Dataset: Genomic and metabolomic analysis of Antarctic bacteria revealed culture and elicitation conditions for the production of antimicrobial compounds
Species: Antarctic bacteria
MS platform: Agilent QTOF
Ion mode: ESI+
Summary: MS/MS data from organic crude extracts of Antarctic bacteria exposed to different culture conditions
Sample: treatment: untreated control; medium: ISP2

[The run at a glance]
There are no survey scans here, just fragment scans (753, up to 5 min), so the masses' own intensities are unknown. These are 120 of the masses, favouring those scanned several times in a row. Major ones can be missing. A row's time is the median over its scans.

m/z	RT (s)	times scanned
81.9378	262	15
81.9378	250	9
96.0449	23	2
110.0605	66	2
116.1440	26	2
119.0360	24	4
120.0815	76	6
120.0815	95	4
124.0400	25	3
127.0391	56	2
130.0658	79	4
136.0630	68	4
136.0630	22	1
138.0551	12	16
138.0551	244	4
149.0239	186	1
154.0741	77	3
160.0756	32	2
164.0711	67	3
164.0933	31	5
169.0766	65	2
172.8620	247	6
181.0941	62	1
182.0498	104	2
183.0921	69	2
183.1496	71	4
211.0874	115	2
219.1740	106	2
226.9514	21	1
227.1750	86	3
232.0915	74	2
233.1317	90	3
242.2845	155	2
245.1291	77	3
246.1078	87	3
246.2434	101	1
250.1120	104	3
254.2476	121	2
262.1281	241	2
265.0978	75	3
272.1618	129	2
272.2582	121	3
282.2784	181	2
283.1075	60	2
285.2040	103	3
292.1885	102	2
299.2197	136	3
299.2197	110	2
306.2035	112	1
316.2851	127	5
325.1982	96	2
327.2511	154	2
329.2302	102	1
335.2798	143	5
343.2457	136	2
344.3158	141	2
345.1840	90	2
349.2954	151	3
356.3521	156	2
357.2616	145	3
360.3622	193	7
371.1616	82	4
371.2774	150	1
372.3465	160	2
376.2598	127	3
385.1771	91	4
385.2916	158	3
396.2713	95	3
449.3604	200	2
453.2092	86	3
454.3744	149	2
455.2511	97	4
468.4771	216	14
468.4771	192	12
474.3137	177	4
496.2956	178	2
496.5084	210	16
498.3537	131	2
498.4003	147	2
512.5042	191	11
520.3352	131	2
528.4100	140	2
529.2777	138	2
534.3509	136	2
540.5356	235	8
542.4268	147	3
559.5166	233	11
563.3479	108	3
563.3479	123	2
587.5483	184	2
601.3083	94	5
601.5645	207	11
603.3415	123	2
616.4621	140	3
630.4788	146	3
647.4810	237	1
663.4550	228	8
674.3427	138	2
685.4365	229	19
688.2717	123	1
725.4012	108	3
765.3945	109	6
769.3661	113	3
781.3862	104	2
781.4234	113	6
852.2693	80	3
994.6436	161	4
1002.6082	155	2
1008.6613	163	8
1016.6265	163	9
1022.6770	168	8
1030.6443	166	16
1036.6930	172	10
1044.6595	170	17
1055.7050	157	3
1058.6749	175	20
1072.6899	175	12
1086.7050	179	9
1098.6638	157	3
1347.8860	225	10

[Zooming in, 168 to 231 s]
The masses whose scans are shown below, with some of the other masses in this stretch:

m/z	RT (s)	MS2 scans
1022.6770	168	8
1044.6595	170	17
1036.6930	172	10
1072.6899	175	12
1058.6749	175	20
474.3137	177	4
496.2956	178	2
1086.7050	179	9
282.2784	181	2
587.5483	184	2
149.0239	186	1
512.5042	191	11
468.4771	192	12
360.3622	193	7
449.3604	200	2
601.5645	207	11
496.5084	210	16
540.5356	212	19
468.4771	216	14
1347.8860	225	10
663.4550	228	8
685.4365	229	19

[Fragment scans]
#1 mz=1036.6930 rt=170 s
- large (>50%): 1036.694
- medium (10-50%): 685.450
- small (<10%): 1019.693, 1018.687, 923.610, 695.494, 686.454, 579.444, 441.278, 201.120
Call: Surfactin C, CC(C)CCCCCCCCCC1CC(O)=NC(CCC(=O)O)C(O)=NC(CC(C)C)C(O)=NC(CC(C)C)C(O)=NC(C(C)C)C(O)=NC(CC(=O)O)C(O)=NC(CC(C)C)C(O)=NC(CC(C)C)C(=O)O1 or a close isomer (C53H93N7O13, [M+H]+). Class: Peptidomimetics.
Structure candidates for C53H93N7O13 [M+H]+, most likely first:
  46% Surfactin C, CC(C)CCCCCCCCCC1CC(O)=NC(CCC(=O)O)C(O)=NC(CC(C)C)C(O)=NC(CC(C)C)C(O)=NC(C(C)C)C(O)=NC(CC(=O)O)C(O)=NC(CC(C)C)C(O)=NC(CC(C)C)C(=O)O1
  18% CC(C)CCCCCCCCCCC1OC(=O)C(CC(C)C)NC(=O)C(CC(C)C)NC(=O)C(CC(=O)O)NC(=O)C(C(C)C)NC(=O)C(CC(C)C)NC(=O)C(CC(C)C)NC(=O)C(CCC(=O)O)NC1=O
  7% CCC(C)CCCCCCCCC1CC(O)=NC(CCC(=O)O)C(O)=NC(CC(C)C)C(O)=NC(CC(C)C)C(O)=NC(C(C)C)C(O)=NC(CC(=O)O)C(O)=NC(CC(C)C)C(O)=NC(CC(C)C)C(=O)O1
  6% CCCCCCCCCCCCC1CC(=O)NC(CCC(=O)O)C(=O)NC(CC(C)C)C(=O)NC(CC(C)C)C(=O)NC(C(C)C)C(=O)NC(CC(=O)O)C(=O)NC(CC(C)C)C(=O)NC(CC(C)C)C(=O)O1
  5% Anteiso-C15 Ile2,7 surfactin, CCC(C)CCCCCCCCC1CC(=O)NC(CCC(=O)O)C(=O)NC(C(C)CC)C(=O)NC(CC(C)C)C(=O)NC(C(C)C)C(=O)NC(CC(=O)O)C(=O)NC(CC(C)C)C(=O)NC(C(C)CC)C(=O)O1
  18% other

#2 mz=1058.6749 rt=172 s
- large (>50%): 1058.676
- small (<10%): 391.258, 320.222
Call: Appears at about the same time as scan 1, and together they fit one molecule, C53H93N7O13, as [M+H]+ there and [M+Na]+ here. Tentatively Surfactin C, CC(C)CCCCCCCCCC1CC(O)=NC(CCC(=O)O)C(O)=NC(CC(C)C)C(O)=NC(CC(C)C)C(O)=NC(C(C)C)C(O)=NC(CC(=O)O)C(O)=NC(CC(C)C)C(O)=NC(CC(C)C)C(=O)O1 or a related isomer (C53H93N7O13, [M+Na]+). Class: Peptidomimetics. A better scan would help confirm this.
Annotated peaks:
  320.222 C19H30NO3+
  1058.676 C53H93N7NaO13+ (precursor)

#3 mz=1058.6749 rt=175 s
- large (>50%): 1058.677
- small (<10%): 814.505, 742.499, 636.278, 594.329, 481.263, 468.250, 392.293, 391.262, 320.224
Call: Elutes with scan 1, and the two masses fit one molecule, C53H93N7O13, as [M+H]+ there and [M+Na]+ here. That would make the ion C53H93N7NaO13+.

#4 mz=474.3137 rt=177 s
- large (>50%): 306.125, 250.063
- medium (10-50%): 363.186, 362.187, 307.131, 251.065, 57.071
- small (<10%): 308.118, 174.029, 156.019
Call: Likely formula C28H44NO3P ([M+H]+, ion C28H45NO3P+). Class: Benzene and substituted derivatives.
Annotated peaks:
  57.071 C4H9+
  174.029 C6H9NO3P+
  306.125 C16H21NO3P+
  362.187 C20H29NO3P+
Structure candidates for C28H44NO3P [M+H]+, most likely first:
  18% CC(C)(C)c1ccc(OP(N)(=O)Oc2ccc(C(C)(C)C)cc2C(C)(C)C)c(C(C)(C)C)c1 (in silico)
  82% other

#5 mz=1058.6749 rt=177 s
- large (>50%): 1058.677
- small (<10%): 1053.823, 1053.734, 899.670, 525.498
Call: Elutes with scan 1, and the two masses fit one molecule, C53H93N7O13, as [M+H]+ there and [M+Na]+ here. The ion is then C53H93N7NaO13+.

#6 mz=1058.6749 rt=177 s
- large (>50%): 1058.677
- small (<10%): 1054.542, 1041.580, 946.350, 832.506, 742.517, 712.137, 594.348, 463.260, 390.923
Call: Comes out with scan 1, and together they fit one molecule, C53H93N7O13, as [M+H]+ there and [M+Na]+ here. Tentatively Surfactin C, CC(C)CCCCCCCCCC1CC(O)=NC(CCC(=O)O)C(O)=NC(CC(C)C)C(O)=NC(CC(C)C)C(O)=NC(C(C)C)C(O)=NC(CC(=O)O)C(O)=NC(CC(C)C)C(O)=NC(CC(C)C)C(=O)O1 or a related isomer (C53H93N7O13, [M+Na]+). Class: Peptidomimetics.
Structure candidates for C53H93N7O13 [M+Na]+, most likely first:
  39% Surfactin C, CC(C)CCCCCCCCCC1CC(O)=NC(CCC(=O)O)C(O)=NC(CC(C)C)C(O)=NC(CC(C)C)C(O)=NC(C(C)C)C(O)=NC(CC(=O)O)C(O)=NC(CC(C)C)C(O)=NC(CC(C)C)C(=O)O1
  61% other

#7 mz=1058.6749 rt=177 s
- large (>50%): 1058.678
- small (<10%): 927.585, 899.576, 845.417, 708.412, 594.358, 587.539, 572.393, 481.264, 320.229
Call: Comes out with scan 1, and together they fit one molecule, C53H93N7O13, as [M+H]+ there and [M+Na]+ here. So this ion is probably C53H93N7NaO13+.
Annotated peaks:
  845.417 C39H62N6NaO13+
  1058.678 C53H93N7NaO13+ (precursor)

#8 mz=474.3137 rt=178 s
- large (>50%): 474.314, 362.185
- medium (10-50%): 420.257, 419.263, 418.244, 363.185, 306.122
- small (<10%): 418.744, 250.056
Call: Best ion formula, uncertain: C28H45NO3P+. A better scan would help confirm this.

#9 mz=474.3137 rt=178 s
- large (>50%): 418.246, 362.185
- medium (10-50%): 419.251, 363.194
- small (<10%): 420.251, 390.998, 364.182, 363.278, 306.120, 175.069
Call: Best ion formula, uncertain: C28H45NO3P+.
Annotated peaks:
  362.185 C20H29NO3P+
  418.246 C24H37NO3P+
Structure candidates for C28H44NO3P [M+H]+, most likely first:
  13% CC(C)(C)c1ccc(OP(N)(=O)Oc2ccc(C(C)(C)C)cc2C(C)(C)C)c(C(C)(C)C)c1 (in silico)
  87% other

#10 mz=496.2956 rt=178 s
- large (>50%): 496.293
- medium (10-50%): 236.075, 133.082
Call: Comes out with scan 4, and together they fit one molecule, C28H44NO3P, as [M+H]+ there and [M+Na]+ here. The ion is then C28H44NNaO3P+.

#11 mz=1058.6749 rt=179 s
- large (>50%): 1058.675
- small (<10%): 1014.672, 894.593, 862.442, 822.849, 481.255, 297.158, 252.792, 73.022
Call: Comes out with scan 1, and the two masses fit one molecule, C53H93N7O13, as [M+H]+ there and [M+Na]+ here. So this ion is probably C53H93N7NaO13+.
Annotated peaks:
  862.442 C39H65N7NaO13+
  1058.675 C53H93N7NaO13+ (precursor)

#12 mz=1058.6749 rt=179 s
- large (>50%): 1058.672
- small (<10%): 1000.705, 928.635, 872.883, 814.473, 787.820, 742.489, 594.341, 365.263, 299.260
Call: Appears at about the same time as scan 1, and together they fit one molecule, C53H93N7O13, as [M+H]+ there and [M+Na]+ here. The ion is then C53H93N7NaO13+.
Structure candidates for C53H93N7O13 [M+Na]+, most likely first:
  21% Surfactin C, CC(C)CCCCCCCCCC1CC(O)=NC(CCC(=O)O)C(O)=NC(CC(C)C)C(O)=NC(CC(C)C)C(O)=NC(C(C)C)C(O)=NC(CC(=O)O)C(O)=NC(CC(C)C)C(O)=NC(CC(C)C)C(=O)O1
  3% CCCCCCCCCCCCC1CC(=O)NC(CCC(=O)O)C(=O)NC(CC(C)C)C(=O)NC(CC(C)C)C(=O)NC(C(C)C)C(=O)NC(CC(=O)O)C(=O)NC(CC(C)C)C(=O)NC(CC(C)C)C(=O)O1
  76% other

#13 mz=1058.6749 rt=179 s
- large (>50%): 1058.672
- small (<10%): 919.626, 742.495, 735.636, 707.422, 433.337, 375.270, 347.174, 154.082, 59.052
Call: Elutes with scan 1, and together they fit one molecule, C53H93N7O13, as [M+H]+ there and [M+Na]+ here. The ion is then C53H93N7NaO13+.

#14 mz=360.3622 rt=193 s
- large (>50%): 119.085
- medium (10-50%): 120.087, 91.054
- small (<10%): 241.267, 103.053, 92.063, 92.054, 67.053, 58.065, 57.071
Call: Ion formula C25H46N+; adduct and structure open. Class: Benzene and substituted derivatives. A better scan would help confirm this.
Annotated peaks:
  58.065 C3H8N+
  91.054 C7H7+
  119.085 C9H11+

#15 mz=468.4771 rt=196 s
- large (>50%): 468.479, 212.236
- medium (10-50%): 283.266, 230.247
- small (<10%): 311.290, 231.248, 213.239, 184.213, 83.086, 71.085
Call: Likely formula C30H61NO2 ([M+H]+, ion C30H62NO2+). Class: Fatty Acyls.
Annotated peaks:
  71.085 C5H11+
  83.086 C6H11+
  212.236 C14H30N+
  230.247 C14H32NO+
  311.290 C20H39O2+
  468.479 C30H62NO2+ (precursor)

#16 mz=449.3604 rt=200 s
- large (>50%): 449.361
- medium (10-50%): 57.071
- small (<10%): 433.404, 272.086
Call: Best ion formula, uncertain: C28H49O4+.
Annotated peaks:
  57.071 C4H9+
  449.361 C28H49O4+ (precursor)

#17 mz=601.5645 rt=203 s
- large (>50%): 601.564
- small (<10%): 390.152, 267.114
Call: Ion formula C37H74N2NaO2+; adduct and structure open. This ion alone may not settle the call.

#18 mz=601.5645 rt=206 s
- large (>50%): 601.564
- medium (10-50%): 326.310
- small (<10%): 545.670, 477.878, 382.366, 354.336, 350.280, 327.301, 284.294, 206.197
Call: Ion formula C37H74N2NaO2+; adduct and structure open. This ion alone may not settle the call.

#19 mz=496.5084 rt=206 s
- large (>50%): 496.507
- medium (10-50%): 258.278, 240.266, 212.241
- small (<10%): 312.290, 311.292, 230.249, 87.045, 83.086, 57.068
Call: Likely formula C32H65NO2 ([M+H]+, ion C32H66NO2+). Class: Fatty Acyls.
Annotated peaks:
  83.086 C6H11+
  87.045 C4H7O2+
  230.249 C14H32NO+
  240.266 C16H34N+
  258.278 C16H36NO+
  311.292 C20H39O2+
  312.290 C19H38NO2+
  496.507 C32H66NO2+ (precursor)

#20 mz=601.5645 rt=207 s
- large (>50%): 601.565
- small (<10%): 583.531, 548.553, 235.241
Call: Likely formula C37H74N2O2 ([M+Na]+, ion C37H74N2NaO2+). Class: Fatty Acyls. This ion alone may not settle the call.
Annotated peaks:
  235.241 C17H31+
  601.565 C37H74N2NaO2+ (precursor)

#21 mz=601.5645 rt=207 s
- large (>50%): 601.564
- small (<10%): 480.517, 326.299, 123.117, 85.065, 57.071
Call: Ion formula C37H74N2NaO2+; adduct and structure open. This ion alone may not settle the call.

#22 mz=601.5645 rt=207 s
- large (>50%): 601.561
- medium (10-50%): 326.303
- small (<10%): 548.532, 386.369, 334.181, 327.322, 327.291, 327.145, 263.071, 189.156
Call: Likely formula C37H74N2O2 ([M+Na]+, ion C37H74N2NaO2+). Class: Fatty Acyls. This ion alone may not settle the call.
Annotated peaks:
  326.303 C20H40NO2+
  327.322 C21H43O2+
  548.532 C34H71NNaO2+
  601.561 C37H74N2NaO2+ (precursor)

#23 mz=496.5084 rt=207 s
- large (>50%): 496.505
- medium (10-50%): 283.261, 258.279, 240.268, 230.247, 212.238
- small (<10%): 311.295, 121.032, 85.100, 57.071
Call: Likely formula C32H65NO2 ([M+H]+, ion C32H66NO2+).
Annotated peaks:
  57.071 C4H9+
  85.100 C6H13+
  212.238 C14H30N+
  230.247 C14H32NO+
  240.268 C16H34N+
  258.279 C16H36NO+
  283.261 C18H35O2+
  311.295 C20H39O2+
  496.505 C32H66NO2+ (precursor)

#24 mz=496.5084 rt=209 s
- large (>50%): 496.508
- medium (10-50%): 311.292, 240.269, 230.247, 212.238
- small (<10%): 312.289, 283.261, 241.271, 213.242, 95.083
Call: Likely formula C32H65NO2 ([M+H]+, ion C32H66NO2+).
Annotated peaks:
  212.238 C14H30N+
  230.247 C14H32NO+
  240.269 C16H34N+
  283.261 C18H35O2+
  311.292 C20H39O2+
  312.289 C19H38NO2+
  496.508 C32H66NO2+ (precursor)

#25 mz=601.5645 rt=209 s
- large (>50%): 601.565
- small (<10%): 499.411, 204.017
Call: Ion formula C37H74N2NaO2+; adduct and structure open. This ion alone may not settle the call.

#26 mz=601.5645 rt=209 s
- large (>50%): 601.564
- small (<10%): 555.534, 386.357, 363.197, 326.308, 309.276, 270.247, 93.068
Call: Ion formula C37H74N2NaO2+; adduct and structure open. This ion alone may not settle the call.

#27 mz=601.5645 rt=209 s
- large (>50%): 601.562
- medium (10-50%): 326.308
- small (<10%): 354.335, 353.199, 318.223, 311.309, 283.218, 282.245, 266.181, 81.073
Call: Likely formula C37H74N2O2 ([M+Na]+, ion C37H74N2NaO2+). This ion alone may not settle the call.
Annotated peaks:
  282.245 C17H32NO2+
  326.308 C20H40NO2+
  354.335 C22H44NO2+
  601.562 C37H74N2NaO2+ (precursor)

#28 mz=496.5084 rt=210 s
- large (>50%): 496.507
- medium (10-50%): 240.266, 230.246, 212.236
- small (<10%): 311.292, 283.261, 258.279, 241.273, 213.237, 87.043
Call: Likely formula C32H65NO2 ([M+H]+, ion C32H66NO2+). Class: Fatty Acyls.
Annotated peaks:
  87.043 C4H7O2+
  212.236 C14H30N+
  230.246 C14H32NO+
  240.266 C16H34N+
  258.279 C16H36NO+
  283.261 C18H35O2+
  311.292 C20H39O2+
  496.507 C32H66NO2+ (precursor)

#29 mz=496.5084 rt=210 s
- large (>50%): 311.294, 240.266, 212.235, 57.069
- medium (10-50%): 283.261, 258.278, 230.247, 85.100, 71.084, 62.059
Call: Likely formula C32H65NO2 ([M+H]+, ion C32H66NO2+). A better scan would help confirm this.
Annotated peaks:
  57.069 C4H9+
  62.059 C2H8NO+
  71.084 C5H11+
  85.100 C6H13+
  212.235 C14H30N+
  230.247 C14H32NO+
  240.266 C16H34N+
  258.278 C16H36NO+
  283.261 C18H35O2+
  311.294 C20H39O2+

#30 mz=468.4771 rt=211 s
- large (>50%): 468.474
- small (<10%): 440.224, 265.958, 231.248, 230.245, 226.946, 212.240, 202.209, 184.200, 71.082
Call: Best ion formula, uncertain: C30H62NO2+.

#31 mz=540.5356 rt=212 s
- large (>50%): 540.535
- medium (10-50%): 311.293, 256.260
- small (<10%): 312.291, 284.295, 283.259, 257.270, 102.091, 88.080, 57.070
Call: Ion formula C34H70NO3+; adduct and structure open. A better scan would help confirm this.
Annotated peaks:
  57.070 C4H9+
  102.091 C5H12NO+
  284.295 C18H38NO+
  311.293 C20H39O2+
  312.291 C19H38NO2+
  540.535 C34H70NO3+ (precursor)

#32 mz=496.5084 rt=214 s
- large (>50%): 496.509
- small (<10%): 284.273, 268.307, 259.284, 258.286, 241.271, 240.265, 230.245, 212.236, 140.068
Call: Best ion formula, uncertain: C32H66NO2+.
Annotated peaks:
  212.236 C14H30N+
  230.245 C14H32NO+
  240.265 C16H34N+
  496.509 C32H66NO2+ (precursor)
Structure candidates for C32H65NO2 [M+H]+, most likely first:
  13% N-(1-hydroxyhexadecan-2-yl)hexadecanamide, CCCCCCCCCCCCCCCC(=O)NC(CO)CCCCCCCCCCCCCC
  87% other

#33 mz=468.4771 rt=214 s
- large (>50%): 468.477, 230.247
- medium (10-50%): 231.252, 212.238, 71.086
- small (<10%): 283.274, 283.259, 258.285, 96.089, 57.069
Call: Likely formula C30H61NO2 ([M+H]+, ion C30H62NO2+). Class: Fatty Acyls. A better scan would help confirm this.
Annotated peaks:
  57.069 C4H9+
  71.086 C5H11+
  212.238 C14H30N+
  230.247 C14H32NO+
  468.477 C30H62NO2+ (precursor)

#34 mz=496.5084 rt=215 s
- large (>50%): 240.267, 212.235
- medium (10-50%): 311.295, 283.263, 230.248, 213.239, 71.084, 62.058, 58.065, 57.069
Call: Best ion formula, uncertain: C32H66NO2+.
Annotated peaks:
  57.069 C4H9+
  58.065 C3H8N+
  62.058 C2H8NO+
  71.084 C5H11+
  212.235 C14H30N+
  230.248 C14H32NO+
  240.267 C16H34N+
  283.263 C18H35O2+
  311.295 C20H39O2+

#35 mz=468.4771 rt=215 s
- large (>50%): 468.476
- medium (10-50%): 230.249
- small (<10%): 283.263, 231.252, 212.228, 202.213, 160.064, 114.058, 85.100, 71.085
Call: Likely formula C30H61NO2 ([M+H]+, ion C30H62NO2+). Class: Fatty Acyls. A better scan would help confirm this.
Annotated peaks:
  71.085 C5H11+
  85.100 C6H13+
  230.249 C14H32NO+
  283.263 C18H35O2+
  468.476 C30H62NO2+ (precursor)

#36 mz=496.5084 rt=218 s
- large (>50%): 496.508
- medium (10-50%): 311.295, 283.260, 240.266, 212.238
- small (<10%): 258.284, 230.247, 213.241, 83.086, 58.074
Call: Likely formula C32H65NO2 ([M+H]+, ion C32H66NO2+). Class: Fatty Acyls.
Annotated peaks:
  83.086 C6H11+
  212.238 C14H30N+
  230.247 C14H32NO+
  240.266 C16H34N+
  283.260 C18H35O2+
  311.295 C20H39O2+
  496.508 C32H66NO2+ (precursor)

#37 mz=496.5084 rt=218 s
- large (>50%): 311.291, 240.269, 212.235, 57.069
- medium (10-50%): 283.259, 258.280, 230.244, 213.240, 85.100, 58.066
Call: Likely formula C32H65NO2 ([M+H]+, ion C32H66NO2+). Class: Fatty Acyls. A better scan would help confirm this.
Annotated peaks:
  57.069 C4H9+
  58.066 C3H8N+
  85.100 C6H13+
  212.235 C14H30N+
  240.269 C16H34N+
  258.280 C16H36NO+
  311.291 C20H39O2+

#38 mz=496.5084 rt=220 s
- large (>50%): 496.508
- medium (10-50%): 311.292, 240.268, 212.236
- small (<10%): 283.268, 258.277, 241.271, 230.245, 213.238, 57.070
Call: Likely formula C32H65NO2 ([M+H]+, ion C32H66NO2+). Class: Fatty Acyls.
Annotated peaks:
  57.070 C4H9+
  212.236 C14H30N+
  230.245 C14H32NO+
  240.268 C16H34N+
  258.277 C16H36NO+
  311.292 C20H39O2+
  496.508 C32H66NO2+ (precursor)

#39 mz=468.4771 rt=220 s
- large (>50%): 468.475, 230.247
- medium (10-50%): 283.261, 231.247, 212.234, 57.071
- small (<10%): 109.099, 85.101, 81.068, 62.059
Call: Likely formula C30H61NO2 ([M+H]+, ion C30H62NO2+). Class: Fatty Acyls. A better scan would help confirm this.
Annotated peaks:
  57.071 C4H9+
  62.059 C2H8NO+
  85.101 C6H13+
  230.247 C14H32NO+
  283.261 C18H35O2+
  468.475 C30H62NO2+ (precursor)

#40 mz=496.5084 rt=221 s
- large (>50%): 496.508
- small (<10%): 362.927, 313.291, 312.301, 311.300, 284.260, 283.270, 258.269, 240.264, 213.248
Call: Best ion formula, uncertain: C32H66NO2+. A better scan would help confirm this.

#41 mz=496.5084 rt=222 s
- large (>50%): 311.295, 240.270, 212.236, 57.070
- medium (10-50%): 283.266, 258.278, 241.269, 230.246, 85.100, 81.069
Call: Best ion formula, uncertain: C32H66NO2+.
Annotated peaks:
  57.070 C4H9+
  81.069 C6H9+
  85.100 C6H13+
  212.236 C14H30N+
  230.246 C14H32NO+
  240.270 C16H34N+
  258.278 C16H36NO+
  311.295 C20H39O2+

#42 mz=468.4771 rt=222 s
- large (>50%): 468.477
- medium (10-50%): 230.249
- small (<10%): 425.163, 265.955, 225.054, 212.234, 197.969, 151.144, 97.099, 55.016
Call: Best ion formula, uncertain: C30H62NO2+.
Annotated peaks:
  55.016 C3H3O+
  212.234 C14H30N+
  230.249 C14H32NO+
  468.477 C30H62NO2+ (precursor)

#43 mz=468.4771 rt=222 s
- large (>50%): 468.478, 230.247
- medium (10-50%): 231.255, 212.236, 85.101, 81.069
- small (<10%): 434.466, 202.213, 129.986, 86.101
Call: Likely formula C30H61NO2 ([M+H]+, ion C30H62NO2+).
Annotated peaks:
  81.069 C6H9+
  85.101 C6H13+
  212.236 C14H30N+
  230.247 C14H32NO+
  468.478 C30H62NO2+ (precursor)

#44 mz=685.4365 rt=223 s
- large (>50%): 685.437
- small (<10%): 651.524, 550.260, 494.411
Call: Ion formula C42H63NaO4P+; adduct and structure open. This ion alone may not settle the call.

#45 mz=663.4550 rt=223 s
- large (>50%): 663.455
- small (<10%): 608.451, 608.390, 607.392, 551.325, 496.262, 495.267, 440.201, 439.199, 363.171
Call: [M+H]+ of C42H63O4P, probably Tris(2,4-di-tert-butylphenyl)phosphate, CC(C)(C)c1ccc(OP(=O)(Oc2ccc(C(C)(C)C)cc2C(C)(C)C)Oc2ccc(C(C)(C)C)cc2C(C)(C)C)c(C(C)(C)C)c1. Class: Organic phosphoric acids and derivatives.
Annotated peaks:
  439.199 C26H32O4P+
  495.267 C30H40O4P+
  551.325 C34H48O4P+
  607.392 C38H56O4P+
  663.455 C42H64O4P+ (precursor)
Structure candidates for C42H63O4P [M+H]+, most likely first:
  87% Tris(2,4-di-tert-butylphenyl)phosphate, CC(C)(C)c1ccc(OP(=O)(Oc2ccc(C(C)(C)C)cc2C(C)(C)C)Oc2ccc(C(C)(C)C)cc2C(C)(C)C)c(C(C)(C)C)c1
  13% other

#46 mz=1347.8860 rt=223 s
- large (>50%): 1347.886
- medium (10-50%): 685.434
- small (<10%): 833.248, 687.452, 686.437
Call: Elutes with scan 45, and together they fit one molecule, C42H63O4P, as [M+H]+ there and [2M+Na]+ here. The ion is then C84H126NaO8P2+.

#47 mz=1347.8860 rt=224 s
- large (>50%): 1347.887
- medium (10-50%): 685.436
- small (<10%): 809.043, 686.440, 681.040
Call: Comes out with scan 45, and together they fit one molecule, C42H63O4P, as [M+H]+ there and [2M+Na]+ here. That would make the ion C84H126NaO8P2+.

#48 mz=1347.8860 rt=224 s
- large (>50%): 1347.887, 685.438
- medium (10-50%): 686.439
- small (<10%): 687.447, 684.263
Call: Appears at about the same time as scan 45, and together they fit one molecule, C42H63O4P, as [M+H]+ there and [2M+Na]+ here. That would make the ion C84H126NaO8P2+.

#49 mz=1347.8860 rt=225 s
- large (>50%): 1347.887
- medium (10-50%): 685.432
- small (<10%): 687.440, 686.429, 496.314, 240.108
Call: Appears at about the same time as scan 45, and the two masses fit one molecule, C42H63O4P, as [M+H]+ there and [2M+Na]+ here. That would make the ion C84H126NaO8P2+.

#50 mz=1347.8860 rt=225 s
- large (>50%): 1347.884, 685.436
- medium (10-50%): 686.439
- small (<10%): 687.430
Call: Comes out with scan 45, and the two masses fit one molecule, C42H63O4P, as [M+H]+ there and [2M+Na]+ here. That would make the ion C84H126NaO8P2+.

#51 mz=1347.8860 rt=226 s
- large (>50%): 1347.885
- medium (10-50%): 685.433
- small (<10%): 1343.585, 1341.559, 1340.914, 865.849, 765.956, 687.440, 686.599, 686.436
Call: Elutes with scan 45, and the two masses fit one molecule, C42H63O4P, as [M+H]+ there and [2M+Na]+ here. The ion is then C84H126NaO8P2+.

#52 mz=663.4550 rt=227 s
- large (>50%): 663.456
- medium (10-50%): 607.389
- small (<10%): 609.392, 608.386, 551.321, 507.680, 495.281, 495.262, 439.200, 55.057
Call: Likely formula C42H63O4P ([M+H]+, ion C42H64O4P+). A better scan would help confirm this.
Annotated peaks:
  439.200 C26H32O4P+
  495.262 C30H40O4P+
  551.321 C34H48O4P+
  607.389 C38H56O4P+
  663.456 C42H64O4P+ (precursor)
Structure candidates for C42H63O4P [M+H]+, most likely first:
  13% Tris(2,4-di-tert-butylphenyl)phosphate, CC(C)(C)c1ccc(OP(=O)(Oc2ccc(C(C)(C)C)cc2C(C)(C)C)Oc2ccc(C(C)(C)C)cc2C(C)(C)C)c(C(C)(C)C)c1
  87% other

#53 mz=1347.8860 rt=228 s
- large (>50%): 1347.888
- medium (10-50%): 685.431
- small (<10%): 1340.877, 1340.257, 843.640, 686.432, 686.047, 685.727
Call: Elutes with scan 45, and the two masses fit one molecule, C42H63O4P, as [M+H]+ there and [2M+Na]+ here. That would make the ion C84H126NaO8P2+.

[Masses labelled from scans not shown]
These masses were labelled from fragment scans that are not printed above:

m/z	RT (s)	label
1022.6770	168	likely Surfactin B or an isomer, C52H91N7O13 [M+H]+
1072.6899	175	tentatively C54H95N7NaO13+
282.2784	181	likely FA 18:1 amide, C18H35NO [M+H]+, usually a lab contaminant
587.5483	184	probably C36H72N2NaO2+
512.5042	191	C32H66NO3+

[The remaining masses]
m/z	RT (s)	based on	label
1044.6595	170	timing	probably [M+Na]+ of the molecule that gives 1022.6770 (likely Surfactin B or an isomer)
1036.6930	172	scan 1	Surfactin C or an isomer, C53H93N7O13 [M+H]+
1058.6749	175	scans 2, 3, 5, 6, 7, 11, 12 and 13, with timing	probably [M+Na]+ of the molecule that gives 1036.6930 (Surfactin C or an isomer)
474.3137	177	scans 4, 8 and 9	probably C28H44NO3P [M+H]+
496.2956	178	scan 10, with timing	probably [M+Na]+ of the molecule that gives 474.3137 (C28H44NO3P)
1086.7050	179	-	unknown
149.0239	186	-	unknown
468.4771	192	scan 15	probably C30H61NO2 [M+H]+
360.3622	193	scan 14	probably C25H46N+
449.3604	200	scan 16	tentatively C28H49O4+
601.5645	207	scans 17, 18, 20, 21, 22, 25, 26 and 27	probably C37H74N2O2 [M+Na]+
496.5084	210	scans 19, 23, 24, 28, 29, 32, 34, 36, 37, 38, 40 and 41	probably C32H65NO2 [M+H]+
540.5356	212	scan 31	probably C34H70NO3+
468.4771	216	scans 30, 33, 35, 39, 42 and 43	probably C30H61NO2 [M+H]+
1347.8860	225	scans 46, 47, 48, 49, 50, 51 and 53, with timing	probably [2M+Na]+ of the molecule that gives 663.4550 (likely Tris(2,4-di-tert-butylphenyl)phosphate), usually a lab contaminant
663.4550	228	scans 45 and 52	likely Tris(2,4-di-tert-butylphenyl)phosphate, C42H63O4P [M+H]+, usually a lab contaminant
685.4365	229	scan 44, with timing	probably [M+Na]+ of the molecule that gives 663.4550 (likely Tris(2,4-di-tert-butylphenyl)phosphate), usually a lab contaminant

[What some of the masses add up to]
- At 168 s, 2 masses probably come from one molecule, likely Surfactin B or an isomer (C52H91N7O13): 1022.6770 [M+H]+ and 1044.6595 [M+Na]+.
- At 172 s, 2 masses probably come from one molecule, Surfactin C or an isomer (C53H93N7O13): 1036.6930 [M+H]+ and 1058.6749 [M+Na]+.
- At 177 s, 2 masses probably come from one molecule, C28H44NO3P: 474.3137 [M+H]+ and 496.2956 [M+Na]+.
- At 228 s, 3 masses probably come from one molecule, likely Tris(2,4-di-tert-butylphenyl)phosphate (C42H63O4P), usually a lab contaminant: 663.4550 [M+H]+, 685.4365 [M+Na]+ and 1347.8860 [2M+Na]+.